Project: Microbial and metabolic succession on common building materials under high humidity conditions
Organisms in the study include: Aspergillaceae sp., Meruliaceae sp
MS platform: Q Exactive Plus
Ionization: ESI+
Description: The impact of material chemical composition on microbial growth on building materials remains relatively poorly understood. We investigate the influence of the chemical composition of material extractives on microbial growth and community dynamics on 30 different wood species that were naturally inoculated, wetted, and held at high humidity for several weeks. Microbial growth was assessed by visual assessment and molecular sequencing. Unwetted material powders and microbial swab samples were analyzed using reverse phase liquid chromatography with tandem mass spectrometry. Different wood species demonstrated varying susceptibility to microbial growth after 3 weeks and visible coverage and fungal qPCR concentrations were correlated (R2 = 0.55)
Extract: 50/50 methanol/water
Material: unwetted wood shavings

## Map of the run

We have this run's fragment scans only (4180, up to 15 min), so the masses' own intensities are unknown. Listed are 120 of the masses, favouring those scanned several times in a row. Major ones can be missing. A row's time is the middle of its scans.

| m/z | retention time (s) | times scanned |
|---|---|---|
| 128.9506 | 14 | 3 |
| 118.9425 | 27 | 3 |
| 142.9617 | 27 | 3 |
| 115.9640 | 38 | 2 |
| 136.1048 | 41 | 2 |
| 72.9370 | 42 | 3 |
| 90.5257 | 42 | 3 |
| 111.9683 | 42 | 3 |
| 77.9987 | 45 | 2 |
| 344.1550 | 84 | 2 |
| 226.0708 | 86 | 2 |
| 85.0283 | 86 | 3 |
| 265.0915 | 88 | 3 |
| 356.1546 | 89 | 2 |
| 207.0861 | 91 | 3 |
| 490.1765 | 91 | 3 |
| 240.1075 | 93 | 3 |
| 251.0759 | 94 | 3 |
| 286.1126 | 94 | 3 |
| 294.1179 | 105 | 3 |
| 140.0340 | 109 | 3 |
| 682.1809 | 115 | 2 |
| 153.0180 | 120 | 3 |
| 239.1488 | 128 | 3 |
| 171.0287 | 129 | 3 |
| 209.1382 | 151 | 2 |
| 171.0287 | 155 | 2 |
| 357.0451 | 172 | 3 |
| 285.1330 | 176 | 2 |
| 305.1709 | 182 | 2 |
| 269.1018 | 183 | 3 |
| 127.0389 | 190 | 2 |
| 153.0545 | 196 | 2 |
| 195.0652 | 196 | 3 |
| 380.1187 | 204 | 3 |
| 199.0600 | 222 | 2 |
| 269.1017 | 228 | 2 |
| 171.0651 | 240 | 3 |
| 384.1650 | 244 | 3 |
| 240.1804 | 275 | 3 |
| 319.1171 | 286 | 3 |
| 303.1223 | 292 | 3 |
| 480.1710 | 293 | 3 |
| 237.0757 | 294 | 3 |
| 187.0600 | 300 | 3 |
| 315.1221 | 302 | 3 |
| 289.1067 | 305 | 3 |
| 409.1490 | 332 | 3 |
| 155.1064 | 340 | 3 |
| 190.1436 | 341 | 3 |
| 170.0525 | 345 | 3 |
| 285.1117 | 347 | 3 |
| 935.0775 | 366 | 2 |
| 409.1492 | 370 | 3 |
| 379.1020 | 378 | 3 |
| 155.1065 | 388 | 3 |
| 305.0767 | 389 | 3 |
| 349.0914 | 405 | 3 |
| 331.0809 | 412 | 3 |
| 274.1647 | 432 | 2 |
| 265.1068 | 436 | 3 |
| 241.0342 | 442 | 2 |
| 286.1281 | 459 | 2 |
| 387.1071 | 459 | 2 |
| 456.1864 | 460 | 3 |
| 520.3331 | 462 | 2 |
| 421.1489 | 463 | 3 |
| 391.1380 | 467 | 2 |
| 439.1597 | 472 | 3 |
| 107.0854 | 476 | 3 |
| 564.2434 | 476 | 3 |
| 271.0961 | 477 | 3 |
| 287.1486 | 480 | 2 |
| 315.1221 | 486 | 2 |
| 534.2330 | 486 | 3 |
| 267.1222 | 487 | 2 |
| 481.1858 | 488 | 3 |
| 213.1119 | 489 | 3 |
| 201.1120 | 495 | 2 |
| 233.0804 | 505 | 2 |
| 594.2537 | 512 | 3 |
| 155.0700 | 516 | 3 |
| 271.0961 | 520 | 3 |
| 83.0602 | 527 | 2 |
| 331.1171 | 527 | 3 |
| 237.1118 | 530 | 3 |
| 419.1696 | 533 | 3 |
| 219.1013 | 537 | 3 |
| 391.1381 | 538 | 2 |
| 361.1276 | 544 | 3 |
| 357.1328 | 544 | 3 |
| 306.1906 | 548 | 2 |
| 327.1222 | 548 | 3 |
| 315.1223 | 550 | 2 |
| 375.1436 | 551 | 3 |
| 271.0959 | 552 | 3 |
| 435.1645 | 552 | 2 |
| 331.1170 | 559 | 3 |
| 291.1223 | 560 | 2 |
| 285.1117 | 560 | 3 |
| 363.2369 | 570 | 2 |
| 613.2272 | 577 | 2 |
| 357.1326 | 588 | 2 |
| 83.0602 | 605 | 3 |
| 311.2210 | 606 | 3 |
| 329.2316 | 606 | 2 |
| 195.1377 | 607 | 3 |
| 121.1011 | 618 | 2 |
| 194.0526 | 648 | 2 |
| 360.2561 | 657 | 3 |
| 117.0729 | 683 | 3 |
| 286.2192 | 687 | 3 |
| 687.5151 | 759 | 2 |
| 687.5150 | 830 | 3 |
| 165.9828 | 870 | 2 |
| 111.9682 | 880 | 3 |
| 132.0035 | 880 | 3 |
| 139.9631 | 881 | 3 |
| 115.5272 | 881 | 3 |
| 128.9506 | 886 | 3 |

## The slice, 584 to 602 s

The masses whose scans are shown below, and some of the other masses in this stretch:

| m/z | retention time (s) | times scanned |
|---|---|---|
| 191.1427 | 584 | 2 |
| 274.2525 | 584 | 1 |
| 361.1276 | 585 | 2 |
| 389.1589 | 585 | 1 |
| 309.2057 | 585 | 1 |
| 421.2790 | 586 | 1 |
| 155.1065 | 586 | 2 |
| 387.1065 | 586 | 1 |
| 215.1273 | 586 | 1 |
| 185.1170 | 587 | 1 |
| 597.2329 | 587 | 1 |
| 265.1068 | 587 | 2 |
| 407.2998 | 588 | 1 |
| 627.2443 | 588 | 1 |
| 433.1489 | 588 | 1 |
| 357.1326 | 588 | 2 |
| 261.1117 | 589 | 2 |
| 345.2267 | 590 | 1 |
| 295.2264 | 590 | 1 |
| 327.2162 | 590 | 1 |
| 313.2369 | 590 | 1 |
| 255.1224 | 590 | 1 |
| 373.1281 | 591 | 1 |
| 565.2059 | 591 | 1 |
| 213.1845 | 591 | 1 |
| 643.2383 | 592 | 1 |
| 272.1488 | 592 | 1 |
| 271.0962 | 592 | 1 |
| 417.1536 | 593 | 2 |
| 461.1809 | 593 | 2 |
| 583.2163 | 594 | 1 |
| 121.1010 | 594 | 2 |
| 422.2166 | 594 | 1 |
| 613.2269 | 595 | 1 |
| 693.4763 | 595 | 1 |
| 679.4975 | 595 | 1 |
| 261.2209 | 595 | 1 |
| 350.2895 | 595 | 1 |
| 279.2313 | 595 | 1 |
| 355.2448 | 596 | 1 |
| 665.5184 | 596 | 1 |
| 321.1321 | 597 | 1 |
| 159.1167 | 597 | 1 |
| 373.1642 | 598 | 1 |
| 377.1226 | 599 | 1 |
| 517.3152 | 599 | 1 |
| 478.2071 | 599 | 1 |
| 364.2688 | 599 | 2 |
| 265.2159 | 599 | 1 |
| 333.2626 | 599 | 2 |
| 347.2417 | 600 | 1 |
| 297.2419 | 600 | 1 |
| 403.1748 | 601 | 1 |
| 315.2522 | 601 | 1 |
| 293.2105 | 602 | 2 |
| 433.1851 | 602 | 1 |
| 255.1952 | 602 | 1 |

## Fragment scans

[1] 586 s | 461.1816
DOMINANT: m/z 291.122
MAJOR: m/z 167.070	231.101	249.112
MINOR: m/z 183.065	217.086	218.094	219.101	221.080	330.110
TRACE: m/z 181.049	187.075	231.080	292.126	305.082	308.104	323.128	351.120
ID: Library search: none. Ranked ion formulas (unconfirmed): C25H25N4O5+ 0.27.

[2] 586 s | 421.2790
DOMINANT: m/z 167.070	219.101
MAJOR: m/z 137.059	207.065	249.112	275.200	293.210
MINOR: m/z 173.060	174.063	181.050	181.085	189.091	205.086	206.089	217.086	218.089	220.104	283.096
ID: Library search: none. Ranked ion formulas (unconfirmed): C21H41O8+ 0.33.

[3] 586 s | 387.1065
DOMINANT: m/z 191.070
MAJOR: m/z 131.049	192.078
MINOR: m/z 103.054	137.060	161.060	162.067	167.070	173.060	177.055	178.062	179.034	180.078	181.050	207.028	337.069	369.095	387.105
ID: C20H18O8, [M+H]+: Moluccanin or an isomer (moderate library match). COc1cc(C2Oc3cc4oc(=O)ccc4cc3OC2CO)cc(OC)c1O. Class: Lignans, neolignans and related compounds / Coumarinolignans.
Peak formulas, by exact mass: 131.049: C9H7O+ | 161.060: C10H9O2+ | 177.055: C10H9O3+ | 179.034: C9H7O4+ | 191.070: C11H11O3+ (loss of C9H8O5) | 192.078: C11H12O3+• | 369.095: C20H17O7+ (loss of H2O) | 387.105: C20H19O8+ precursor

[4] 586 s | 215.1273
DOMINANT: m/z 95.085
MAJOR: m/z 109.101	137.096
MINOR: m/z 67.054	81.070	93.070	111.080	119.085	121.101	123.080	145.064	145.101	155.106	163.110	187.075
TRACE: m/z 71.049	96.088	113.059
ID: Ion C11H19O4+, likely [M+H]+ of C11H18O4; structure open. Confidence 0.95.
Peak formulas, by exact mass: 67.054: C5H7+ (loss of C6H12O4) | 81.070: C6H9+ (loss of C5H10O4) | 93.070: C7H9+ (loss of C4H10O4) | 95.085: C7H11+ (loss of C4H8O4) | 109.101: C8H13+ (loss of C3H6O4) | 111.080: C7H11O+ (loss of C4H8O3) | 119.085: C9H11+ | 121.101: C9H13+ (loss of C2H6O4) | 123.080: C8H11O+ (loss of C3H8O3) | 137.096: C9H13O+ (loss of C2H6O3) | 145.064: C10H9O+ | 155.106: C9H15O2+ (loss of C2H4O2)

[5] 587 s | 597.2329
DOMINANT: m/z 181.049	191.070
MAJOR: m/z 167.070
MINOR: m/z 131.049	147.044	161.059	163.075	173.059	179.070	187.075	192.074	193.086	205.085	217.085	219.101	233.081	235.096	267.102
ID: Level 3: related to the [M+H]+ ion of HDPP-syringaresinol, COc1cc(C(=O)C(CO)Oc2c(OC)cc(C3OCC4C(c5cc(OC)c(O)c(OC)c5)OCC34)cc2OC)cc(OC)c1O, with -CH2O2 (-46.0055 Da). Formula C32H36O11, [M+H]+. The scaffold is a hypothesis.
Peak formulas, by exact mass: 131.049: C9H7O+ | 161.059: C10H9O2+ | 163.075: C10H11O2+ | 167.070: C9H11O3+ | 173.059: C11H9O2+ | 179.070: C10H11O3+ | 181.049: C9H9O4+ | 187.075: C12H11O2+ | 191.070: C11H11O3+ | 193.086: C11H13O3+ | 205.085: C12H13O3+ | 217.085: C13H13O3+ | 219.101: C13H15O3+ | 233.081: C13H13O4+ | 235.096: C13H15O4+ | 267.102: C17H15O3+

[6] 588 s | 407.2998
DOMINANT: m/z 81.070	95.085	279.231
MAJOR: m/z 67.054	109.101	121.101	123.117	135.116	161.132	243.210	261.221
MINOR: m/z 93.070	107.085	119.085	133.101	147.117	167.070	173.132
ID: Ion C21H43O7+, likely [M+H]+ of C21H42O7; structure open. Confidence 0.74.
Peak formulas, by exact mass: 67.054: C5H7+ | 81.070: C6H9+ | 93.070: C7H9+ | 95.085: C7H11+ | 107.085: C8H11+ | 109.101: C8H13+ | 119.085: C9H11+ | 121.101: C9H13+ | 123.117: C9H15+ | 133.101: C10H13+ | 135.116: C10H15+ | 147.117: C11H15+ | 161.132: C12H17+ | 167.070: C9H11O3+ | 173.132: C13H17+ | 243.210: C18H27+ | 261.221: C18H29O+ | 279.231: C18H31O2+

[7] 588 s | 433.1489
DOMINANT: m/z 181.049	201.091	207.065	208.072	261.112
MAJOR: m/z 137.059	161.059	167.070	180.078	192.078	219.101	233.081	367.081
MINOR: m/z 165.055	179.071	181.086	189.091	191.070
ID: Ion C22H25O9+, likely [M+H]+ of C22H24O9; structure open. Confidence 0.85.
Possible structures for C22H24O9 [M+H]+ (probability): 0.16 COc1cc(C(=O)C(CO)Oc2c(OC)cc(C=CC=O)cc2OC)cc(OC)c1O (in silico) | 0.06 COc1cc(C(C)=O)ccc1OC(CO)C(=O)c1cc(OC)c(OC(C)=O)c(OC)c1 | 0.78 none of these
Peak formulas, by exact mass: 137.059: C8H9O2+ | 161.059: C10H9O2+ | 165.055: C9H9O3+ | 167.070: C9H11O3+ | 179.071: C10H11O3+ | 180.078: C10H12O3+• | 181.049: C9H9O4+ | 181.086: C10H13O3+ | 189.091: C12H13O2+ | 191.070: C11H11O3+ | 192.078: C11H12O3+• | 201.091: C13H13O2+ | 207.065: C11H11O4+ | 208.072: C11H12O4+• | 219.101: C13H15O3+ | 233.081: C13H13O4+ | 261.112: C15H17O4+ (loss of C7H8O5) | 367.081: C20H15O7+

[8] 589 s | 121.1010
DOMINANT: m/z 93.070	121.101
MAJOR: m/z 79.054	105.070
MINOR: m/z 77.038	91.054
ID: The ion is C9H13+. Confidence 1.00.
Peak formulas, by exact mass: 77.038: C6H5+ (loss of C3H8) | 79.054: C6H7+ (loss of C3H6) | 91.054: C7H7+ (loss of C2H6) | 93.070: C7H9+ (loss of C2H4) | 105.070: C8H9+ (loss of CH4) | 121.101: C9H13+ precursor

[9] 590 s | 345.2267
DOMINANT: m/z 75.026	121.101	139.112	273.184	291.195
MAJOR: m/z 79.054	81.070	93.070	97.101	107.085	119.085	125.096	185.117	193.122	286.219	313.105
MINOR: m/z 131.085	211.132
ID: Ion C18H33O6+, likely [M+H]+ of C18H32O6; structure open. Confidence 0.94.
Possible structures for C18H32O6 [M+H]+ (probability): 0.13 delta14-9-PhytoF, CCC(O)C=CC(O)C1CC(O)C(CCCCCCCC(=O)O)O1 | 0.08 FA 18:2+4O, CCC(O)C1CC(O)C(C=CC(O)CCCCCCCC(=O)O)O1 | 0.06 delta10-13-PhytoF, CCC1OC(C(O)C=CC(O)CCCCCCCC(=O)O)CC1O | 0.04 delta14-10-PhytoF, CCC(O)C=CC1OC(C(O)CCCCCCCC(=O)O)CC1O | 0.69 none of these
Peak formulas, by exact mass: 79.054: C6H7+ | 81.070: C6H9+ | 93.070: C7H9+ | 97.101: C7H13+ | 107.085: C8H11+ | 119.085: C9H11+ | 121.101: C9H13+ | 125.096: C8H13O+ | 131.085: C10H11+ | 139.112: C9H15O+ | 185.117: C10H17O3+ (loss of C8H16O3) | 211.132: C12H19O3+ (loss of C6H14O3) | 273.184: C18H25O2+ | 291.195: C18H27O3+ (loss of 3 H2O)

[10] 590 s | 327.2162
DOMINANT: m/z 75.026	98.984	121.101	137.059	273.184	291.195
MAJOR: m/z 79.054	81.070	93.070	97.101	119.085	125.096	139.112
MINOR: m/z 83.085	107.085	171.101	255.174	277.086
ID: Appears at about the same time as scan 9, and together they fit one molecule, C18H32O6, as [M+H]+ there and [M+H-H2O]+ here. That would make the ion C18H31O5+.
Peak formulas, by exact mass: 79.054: C6H7+ | 81.070: C6H9+ | 83.085: C6H11+ | 93.070: C7H9+ | 97.101: C7H13+ | 107.085: C8H11+ | 119.085: C9H11+ | 121.101: C9H13+ | 125.096: C8H13O+ | 137.059: C8H9O2+ (loss of C10H22O3) | 139.112: C9H15O+ (loss of C9H16O4) | 171.101: C9H15O3+ (loss of C9H16O2) | 255.174: C18H23O+ | 273.184: C18H25O2+ (loss of 3 H2O) | 291.195: C18H27O3+ (loss of 2 H2O)

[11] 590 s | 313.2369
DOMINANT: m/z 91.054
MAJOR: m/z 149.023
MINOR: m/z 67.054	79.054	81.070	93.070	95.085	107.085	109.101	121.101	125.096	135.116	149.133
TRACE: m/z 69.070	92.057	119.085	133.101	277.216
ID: The ion is C18H33O4+. Confidence 1.00.
Peak formulas, by exact mass: 67.054: C5H7+ | 69.070: C5H9+ | 79.054: C6H7+ | 81.070: C6H9+ | 91.054: C7H7+ | 93.070: C7H9+ | 95.085: C7H11+ | 107.085: C8H11+ | 109.101: C8H13+ | 119.085: C9H11+ | 121.101: C9H13+ (loss of C9H20O4) | 125.096: C8H13O+ (loss of C10H20O3) | 133.101: C10H13+ | 135.116: C10H15+ (loss of C8H18O4) | 149.133: C11H17+ (loss of C7H16O4) | 277.216: C18H29O2+ (loss of 2 H2O)

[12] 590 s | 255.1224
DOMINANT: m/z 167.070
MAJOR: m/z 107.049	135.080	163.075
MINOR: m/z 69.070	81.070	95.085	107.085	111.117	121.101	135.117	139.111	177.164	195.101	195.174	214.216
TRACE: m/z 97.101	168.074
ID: Ion C13H19O5+, likely [M+H]+ of C13H18O5; structure open. Confidence 0.95.
Possible structures for C13H18O5 [M+H]+ (probability): 0.19 COc1cc(CCCOC(C)=O)cc(OC)c1O (in silico) | 0.81 none of these
Peak formulas, by exact mass: 69.070: C5H9+ (loss of C8H10O5) | 81.070: C6H9+ (loss of C7H10O5) | 95.085: C7H11+ (loss of C6H8O5) | 97.101: C7H13+ (loss of C6H6O5) | 107.049: C7H7O+ (loss of C6H12O4) | 107.085: C8H11+ (loss of C5H8O5) | 111.117: C8H15+ (loss of C5H4O5) | 121.101: C9H13+ (loss of C4H6O5) | 135.080: C9H11O+ (loss of C4H8O4) | 135.117: C10H15+ (loss of C3H4O5) | 139.111: C9H15O+ (loss of C4H4O4) | 163.075: C10H11O2+ (loss of C3H8O3) | 167.070: C9H11O3+ (loss of C4H8O2) | 195.101: C11H15O3+ (loss of C2H4O2)

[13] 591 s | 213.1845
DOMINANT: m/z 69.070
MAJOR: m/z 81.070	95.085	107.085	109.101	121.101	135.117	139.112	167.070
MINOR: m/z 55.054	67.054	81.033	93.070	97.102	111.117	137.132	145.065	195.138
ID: The ion is C13H25O2+. This ion alone may not settle the call. Confidence 0.92.
Peak formulas, by exact mass: 55.054: C4H7+ (loss of C9H18O2) | 67.054: C5H7+ (loss of C8H18O2) | 69.070: C5H9+ (loss of C8H16O2) | 81.033: C5H5O+ | 81.070: C6H9+ (loss of C7H16O2) | 93.070: C7H9+ | 95.085: C7H11+ (loss of C6H14O2) | 97.102: C7H13+ (loss of C6H12O2) | 107.085: C8H11+ | 109.101: C8H13+ (loss of C5H12O2) | 111.117: C8H15+ (loss of C5H10O2) | 135.117: C10H15+ | 137.132: C10H17+ (loss of C3H8O2) | 139.112: C9H15O+ (loss of C4H10O)

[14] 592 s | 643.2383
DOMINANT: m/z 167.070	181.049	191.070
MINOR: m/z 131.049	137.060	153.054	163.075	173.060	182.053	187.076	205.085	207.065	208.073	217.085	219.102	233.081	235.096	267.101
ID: HDPP-syringaresinol, C33H38O13, [M+H]+, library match (level 2). SMILES O=C(c1cc(OC)c(O)c(OC)c1)C(CO)Oc1c(OC)cc(C2OCC3C(c4cc(OC)c(O)c(OC)c4)OCC23)cc1OC.
Peak formulas, by exact mass: 131.049: C9H7O+ | 137.060: C8H9O2+ | 153.054: C8H9O3+ (*c1cc(OC)c(O)c(OC)c1) | 163.075: C10H11O2+ | 167.070: C9H11O3+ | 173.060: C11H9O2+ | 181.049: C9H9O4+ (*C(=O)c1cc(OC)c(O)c(OC)c1) | 187.076: C12H11O2+ | 191.070: C11H11O3+ | 205.085: C12H13O3+ | 207.065: C11H11O4+ | 217.085: C13H13O3+ | 219.102: C13H15O3+ | 233.081: C13H13O4+ | 235.096: C13H15O4+ | 267.101: C17H15O3+

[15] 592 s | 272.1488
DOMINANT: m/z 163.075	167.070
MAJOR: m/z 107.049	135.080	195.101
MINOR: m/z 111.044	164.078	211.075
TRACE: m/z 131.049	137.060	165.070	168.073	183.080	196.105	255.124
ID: Elutes with scan 12, and together they fit one molecule, C13H18O5, as [M+H]+ there and [M+NH4]+ here. That would make the ion C13H22NO5+.
Possible structures for C13H18O5 [M+NH4]+ (probability): 0.19 COc1cc(CCCOC(C)=O)cc(OC)c1O (in silico) | 0.03 [4-(3-hydroxypropyl)-2,6-dimethoxyphenyl] acetate, COc1cc(CCCO)cc(OC)c1OC(C)=O | 0.78 none of these
Peak formulas, by exact mass: 107.049: C7H7O+ (loss of C6H15NO4) | 111.044: C6H7O2+ (loss of C7H15NO3) | 135.080: C9H11O+ (loss of C4H11NO4) | 163.075: C10H11O2+ | 167.070: C9H11O3+ (loss of C4H11NO2) | 195.101: C11H15O3+ (loss of C2H7NO2)

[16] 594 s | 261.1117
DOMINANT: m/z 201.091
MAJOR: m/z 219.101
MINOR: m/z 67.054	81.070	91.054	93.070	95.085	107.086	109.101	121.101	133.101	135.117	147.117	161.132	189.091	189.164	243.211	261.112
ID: The ion is C15H17O4+. Confidence 1.00.
Peak formulas, by exact mass: 67.054: C5H7+ (loss of C10H10O4) | 81.070: C6H9+ (loss of C9H8O4) | 91.054: C7H7+ (loss of C8H10O4) | 93.070: C7H9+ (loss of C8H8O4) | 95.085: C7H11+ (loss of C8H6O4) | 107.086: C8H11+ (loss of C7H6O4) | 109.101: C8H13+ (loss of C7H4O4) | 121.101: C9H13+ (loss of C6H4O4) | 133.101: C10H13+ (loss of C5H4O4) | 147.117: C11H15+ (loss of C4H2O4) | 161.132: C12H17+ (loss of C3O4) | 189.091: C12H13O2+ (loss of C3H4O2) | 201.091: C13H13O2+ (loss of C2H4O2) | 219.101: C13H15O3+ (loss of C2H2O) | 261.112: C15H17O4+ precursor

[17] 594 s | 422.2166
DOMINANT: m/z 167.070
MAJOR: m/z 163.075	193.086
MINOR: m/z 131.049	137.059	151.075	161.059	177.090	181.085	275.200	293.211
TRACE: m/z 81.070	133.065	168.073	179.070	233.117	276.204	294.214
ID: Ion C22H32NO7+, likely [M+NH4]+ of C22H28O7; structure open. Confidence 0.95.
Possible structures for C22H28O7 [M+NH4]+ (probability): 0.13 COCC=Cc1ccc(OC(CO)Cc2cc(OC)c(O)c(OC)c2)c(OC)c1 (in silico) | 0.06 COCC=Cc1ccc(OC(CO)C(OC)c2ccc(O)c(OC)c2)c(OC)c1 | 0.05 COCC=Cc1ccc(OC(COC)C(O)c2ccc(O)c(OC)c2)c(OC)c1 | 0.76 none of these
Peak formulas, by exact mass: 131.049: C9H7O+ | 137.059: C8H9O2+ | 151.075: C9H11O2+ | 161.059: C10H9O2+ | 163.075: C10H11O2+ | 167.070: C9H11O3+ | 177.090: C11H13O2+ | 179.070: C10H11O3+ | 181.085: C10H13O3+ | 193.086: C11H13O3+ | 275.200: C18H27O2+ (loss of C4H5NO5) | 293.211: C18H29O3+ (loss of C4H3NO4)

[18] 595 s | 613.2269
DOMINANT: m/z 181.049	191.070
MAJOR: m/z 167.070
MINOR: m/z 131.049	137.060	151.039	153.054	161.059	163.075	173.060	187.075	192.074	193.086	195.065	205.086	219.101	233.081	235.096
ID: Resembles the [M+H]+ spectrum of HDPP-syringaresinol (COc1cc(C(=O)C(CO)Oc2c(OC)cc(C3OCC4C(c5cc(OC)c(O)c(OC)c5)OCC34)cc2OC)cc(OC)c1O, m/z 643.2385); the precursor differs by -CH2O. That gives C32H36O12 ([M+H]+). The formula is firmer than the structure.
Peak formulas, by exact mass: 131.049: C9H7O+ | 137.060: C8H9O2+ | 151.039: C8H7O3+ | 153.054: C8H9O3+ | 161.059: C10H9O2+ | 163.075: C10H11O2+ | 167.070: C9H11O3+ | 173.060: C11H9O2+ | 181.049: C9H9O4+ | 187.075: C12H11O2+ | 191.070: C11H11O3+ | 193.086: C11H13O3+ | 195.065: C10H11O4+ | 205.086: C12H13O3+ | 219.101: C13H15O3+ | 233.081: C13H13O4+ | 235.096: C13H15O4+

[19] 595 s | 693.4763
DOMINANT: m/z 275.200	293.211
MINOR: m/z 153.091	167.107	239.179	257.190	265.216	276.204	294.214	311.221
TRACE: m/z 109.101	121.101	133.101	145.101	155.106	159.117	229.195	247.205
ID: The ion is C36H69O12+. Confidence 0.93. Likely class: Fatty Acyls.
Possible structures for C18H34O6 [2M+H]+ (probability): 0.20 Phloionic acid, O=C(O)CCCCCCCC(O)C(O)CCCCCCCC(=O)O | 0.80 none of these
Peak formulas, by exact mass: 153.091: C9H13O2+ | 167.107: C10H15O2+ | 239.179: C18H23+ | 257.190: C18H25O+ | 265.216: C17H29O2+ | 275.200: C18H27O2+ | 293.211: C18H29O3+ | 311.221: C18H31O4+

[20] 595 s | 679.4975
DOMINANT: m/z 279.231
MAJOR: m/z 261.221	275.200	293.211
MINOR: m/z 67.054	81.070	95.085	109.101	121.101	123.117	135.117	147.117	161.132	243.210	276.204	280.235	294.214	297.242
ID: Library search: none. Ranked ion formulas (unconfirmed): C36H71O11+ 0.70. The first would be C36H70O11 as [M+H]+. Assuming C36H71O11+: peaks explained: 297.242 C18H33O3+, 293.211 C18H29O3+, 279.231 C18H31O2+, 275.200 C18H27O2+, 261.221 C18H29O+, 243.210 C18H27+, 161.132 C12H17+, 147.117 C11H15+, 135.117 C10H15+, 123.117 C9H15+, 121.101 C9H13+, 109.101 C8H13+, 95.085 C7H11+, 81.070 C6H9+, 67.054 C5H7+.

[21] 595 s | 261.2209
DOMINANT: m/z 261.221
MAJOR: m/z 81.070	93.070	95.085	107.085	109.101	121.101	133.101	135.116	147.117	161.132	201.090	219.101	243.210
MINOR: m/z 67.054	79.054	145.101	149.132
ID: The ion is C18H29O+. Confidence 1.00.
Peak formulas, by exact mass: 67.054: C5H7+ (loss of C13H22O) | 79.054: C6H7+ (loss of C12H22O) | 81.070: C6H9+ (loss of C12H20O) | 93.070: C7H9+ (loss of C11H20O) | 95.085: C7H11+ (loss of C11H18O) | 107.085: C8H11+ (loss of C10H18O) | 109.101: C8H13+ (loss of C10H16O) | 121.101: C9H13+ (loss of C9H16O) | 133.101: C10H13+ (loss of C8H16O) | 135.116: C10H15+ (loss of C8H14O) | 145.101: C11H13+ (loss of C7H16O) | 147.117: C11H15+ (loss of C7H14O) | 149.132: C11H17+ (loss of C7H12O) | 161.132: C12H17+ (loss of C6H12O) | 243.210: C18H27+ (loss of H2O) | 261.221: C18H29O+ precursor

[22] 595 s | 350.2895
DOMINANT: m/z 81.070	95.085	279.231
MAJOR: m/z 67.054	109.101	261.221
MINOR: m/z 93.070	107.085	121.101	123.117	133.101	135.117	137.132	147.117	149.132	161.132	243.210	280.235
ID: Ion C18H40NO5+, likely [M+NH4]+ of C18H36O5; structure open. Confidence 0.94. Likely class: Fatty Acyls.
Possible structures for C18H36O5 [M+NH4]+ (probability): 0.19 Isophloionolic acid, O=C(O)CCCCCCCC(O)C(O)CCCCCCCCO | 0.81 none of these
Peak formulas, by exact mass: 67.054: C5H7+ | 81.070: C6H9+ | 93.070: C7H9+ | 95.085: C7H11+ | 107.085: C8H11+ | 109.101: C8H13+ | 121.101: C9H13+ | 123.117: C9H15+ | 133.101: C10H13+ | 135.117: C10H15+ | 137.132: C10H17+ | 147.117: C11H15+ | 149.132: C11H17+ | 161.132: C12H17+ | 261.221: C18H29O+ | 279.231: C18H31O2+

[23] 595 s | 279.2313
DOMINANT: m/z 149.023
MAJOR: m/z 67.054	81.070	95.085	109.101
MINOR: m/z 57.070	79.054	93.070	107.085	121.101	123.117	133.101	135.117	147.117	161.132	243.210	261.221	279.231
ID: The ion is C18H31O2+. Confidence 1.00. Likely class: Fatty Acyls. Possibly formed in the source.
Peak formulas, by exact mass: 57.070: C4H9+ | 67.054: C5H7+ | 79.054: C6H7+ | 81.070: C6H9+ (loss of C12H22O2) | 93.070: C7H9+ (loss of C11H22O2) | 95.085: C7H11+ (loss of C11H20O2) | 107.085: C8H11+ (loss of C10H20O2) | 109.101: C8H13+ (loss of C10H18O2) | 121.101: C9H13+ (loss of C9H18O2) | 123.117: C9H15+ (loss of C9H16O2) | 133.101: C10H13+ (loss of C8H18O2) | 135.117: C10H15+ (loss of C8H16O2) | 147.117: C11H15+ (loss of C7H16O2) | 161.132: C12H17+ (loss of C6H14O2) | 243.210: C18H27+ (loss of 2 H2O) | 261.221: C18H29O+ (loss of H2O) | 279.231: C18H31O2+ precursor

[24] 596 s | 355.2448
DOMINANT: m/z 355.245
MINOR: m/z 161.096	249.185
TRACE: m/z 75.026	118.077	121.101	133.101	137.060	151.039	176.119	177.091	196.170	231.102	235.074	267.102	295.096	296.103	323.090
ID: Elutes with scan 22, and together they fit one molecule, C18H36O5, as [M+NH4]+ there and [M+Na]+ here. So this ion is probably C18H36NaO5+.
Peak formulas, by exact mass: 121.101: C9H13+ | 133.101: C10H13+ | 137.060: C8H9O2+ | 161.096: C11H13O+ | 176.119: C12H16O+• | 249.185: C16H25O2+ | 355.245: C18H36NaO5+ precursor

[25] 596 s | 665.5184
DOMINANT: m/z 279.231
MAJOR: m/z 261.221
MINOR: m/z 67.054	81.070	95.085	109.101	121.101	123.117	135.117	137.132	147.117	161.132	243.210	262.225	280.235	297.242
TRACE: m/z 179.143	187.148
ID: Comes out with scan 22, and together they fit one molecule, C18H36O5, as [M+NH4]+ there and [2M+H]+ here. That would make the ion C36H73O10+.
Peak formulas, by exact mass: 67.054: C5H7+ | 81.070: C6H9+ | 95.085: C7H11+ | 109.101: C8H13+ | 121.101: C9H13+ | 123.117: C9H15+ | 135.117: C10H15+ | 137.132: C10H17+ | 147.117: C11H15+ | 161.132: C12H17+ | 179.143: C12H19O+ | 187.148: C14H19+ | 243.210: C18H27+ | 261.221: C18H29O+ | 279.231: C18H31O2+ | 297.242: C18H33O3+

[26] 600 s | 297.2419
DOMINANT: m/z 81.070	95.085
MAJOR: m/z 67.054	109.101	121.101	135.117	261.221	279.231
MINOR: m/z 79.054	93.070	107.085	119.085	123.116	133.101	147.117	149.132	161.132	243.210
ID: Comes out with scan 22, and together they fit one molecule, C18H36O5, as [M+NH4]+ there and [M+H-2H2O]+ here. Without that clue: Tentatively the lipid FA 18:1;O2 (C18H34O4, [M+H-H2O]+). Confidence 0.55.
Peak formulas, by exact mass: 67.054: C5H7+ | 79.054: C6H7+ | 81.070: C6H9+ | 93.070: C7H9+ | 95.085: C7H11+ | 107.085: C8H11+ (loss of C10H22O3) | 109.101: C8H13+ (loss of C10H20O3) | 119.085: C9H11+ | 121.101: C9H13+ (loss of C9H20O3) | 123.116: C9H15+ (loss of C9H18O3) | 133.101: C10H13+ | 135.117: C10H15+ (loss of C8H18O3) | 147.117: C11H15+ | 149.132: C11H17+ (loss of C7H16O3) | 161.132: C12H17+ | 243.210: C18H27+ (loss of 3 H2O) | 261.221: C18H29O+ (loss of 2 H2O) | 279.231: C18H31O2+ (loss of H2O)

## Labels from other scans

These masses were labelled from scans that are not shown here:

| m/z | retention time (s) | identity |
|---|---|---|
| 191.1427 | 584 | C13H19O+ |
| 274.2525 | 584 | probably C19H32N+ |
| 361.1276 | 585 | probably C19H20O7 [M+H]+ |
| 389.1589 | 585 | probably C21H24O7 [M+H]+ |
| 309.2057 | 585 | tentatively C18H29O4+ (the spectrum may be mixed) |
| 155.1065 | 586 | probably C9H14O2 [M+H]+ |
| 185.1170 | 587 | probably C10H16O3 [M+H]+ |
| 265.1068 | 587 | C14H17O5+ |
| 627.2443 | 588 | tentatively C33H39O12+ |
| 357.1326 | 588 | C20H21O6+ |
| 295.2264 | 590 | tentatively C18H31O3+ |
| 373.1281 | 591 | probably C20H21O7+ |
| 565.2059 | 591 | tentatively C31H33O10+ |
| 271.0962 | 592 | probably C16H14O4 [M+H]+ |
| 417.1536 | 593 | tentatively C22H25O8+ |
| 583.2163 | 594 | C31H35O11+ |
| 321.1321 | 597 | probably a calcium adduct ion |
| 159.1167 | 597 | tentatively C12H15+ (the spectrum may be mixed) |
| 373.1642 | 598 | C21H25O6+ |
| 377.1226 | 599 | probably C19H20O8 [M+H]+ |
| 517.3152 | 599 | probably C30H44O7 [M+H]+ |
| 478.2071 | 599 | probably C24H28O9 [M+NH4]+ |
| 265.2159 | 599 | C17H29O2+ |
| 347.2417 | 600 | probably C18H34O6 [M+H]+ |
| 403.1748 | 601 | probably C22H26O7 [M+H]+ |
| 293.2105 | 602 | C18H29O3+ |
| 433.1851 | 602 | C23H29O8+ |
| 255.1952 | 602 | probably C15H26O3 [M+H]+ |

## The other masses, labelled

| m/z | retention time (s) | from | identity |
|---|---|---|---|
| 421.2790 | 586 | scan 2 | no label |
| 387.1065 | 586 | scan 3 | tentatively Moluccanin or an isomer, C20H18O8 [M+H]+ |
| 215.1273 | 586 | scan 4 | probably C11H18O4 [M+H]+ |
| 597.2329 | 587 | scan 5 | probably C32H36O11 [M+H]+ |
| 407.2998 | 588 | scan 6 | probably C21H42O7 [M+H]+ |
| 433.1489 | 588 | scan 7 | probably C22H24O9 [M+H]+ |
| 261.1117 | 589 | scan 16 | C15H17O4+ |
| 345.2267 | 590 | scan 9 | probably C18H32O6 [M+H]+ |
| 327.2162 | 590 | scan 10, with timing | probably [M+H-H2O]+ of the molecule that gives 345.2267 (C18H32O6) |
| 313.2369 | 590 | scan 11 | C18H33O4+ |
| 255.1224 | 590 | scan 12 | probably C13H18O5 [M+H]+ |
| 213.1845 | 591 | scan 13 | probably C13H25O2+ |
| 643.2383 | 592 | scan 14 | putatively HDPP-syringaresinol, C33H38O13 [M+H]+ |
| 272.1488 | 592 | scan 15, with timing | probably [M+NH4]+ of the molecule that gives 255.1224 (C13H18O5) |
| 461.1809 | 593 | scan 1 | no label |
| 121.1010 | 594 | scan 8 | C9H13+ |
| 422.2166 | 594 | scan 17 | probably C22H28O7 [M+NH4]+ |
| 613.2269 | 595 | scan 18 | probably C32H36O12 [M+H]+ |
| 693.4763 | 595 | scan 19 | C36H69O12+ |
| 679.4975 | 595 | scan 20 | no label |
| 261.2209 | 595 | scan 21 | C18H29O+ |
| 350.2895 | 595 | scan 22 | probably C18H36O5 [M+NH4]+ |
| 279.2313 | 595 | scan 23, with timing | probably [M+H-2H2O]+ of the molecule that gives 297.2419 (tentatively FA 18:1;O2) |
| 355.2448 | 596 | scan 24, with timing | probably [M+Na]+ of the molecule that gives 350.2895 (C18H36O5) |
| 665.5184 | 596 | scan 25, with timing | probably [2M+H]+ of the molecule that gives 350.2895 (C18H36O5) |
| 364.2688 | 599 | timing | probably [M+NH4]+ of the molecule that gives 347.2417 (C18H34O6) |
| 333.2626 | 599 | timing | probably [M+H]+ of the molecule that gives 350.2895 (C18H36O5) |
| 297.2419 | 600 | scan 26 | tentatively FA 18:1;O2, C18H34O4 [M+H-H2O]+ |
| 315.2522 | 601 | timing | probably [M+H]+ of the molecule that gives 297.2419 (tentatively FA 18:1;O2) |

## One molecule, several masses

- At 590 s, 2 masses probably come from one molecule, C18H32O6: 345.2267 [M+H]+ and 327.2162 [M+H-H2O]+.
- At 590 s, 2 masses probably come from one molecule, C13H18O5: 255.1224 [M+H]+ and 272.1488 [M+NH4]+.
- At 595 s, 4 masses probably come from one molecule, C18H36O5: 350.2895 [M+NH4]+, 333.2626 [M+H]+, 355.2448 [M+Na]+ and 665.5184 [2M+H]+.
- At 600 s, 2 masses probably come from one molecule, C18H34O6: 347.2417 [M+H]+ and 364.2688 [M+NH4]+.
- At 600 s, 3 masses probably come from one molecule, tentatively FA 18:1;O2 (C18H34O4): 297.2419 [M+H-H2O]+, 315.2522 [M+H]+ and 279.2313 [M+H-2H2O]+.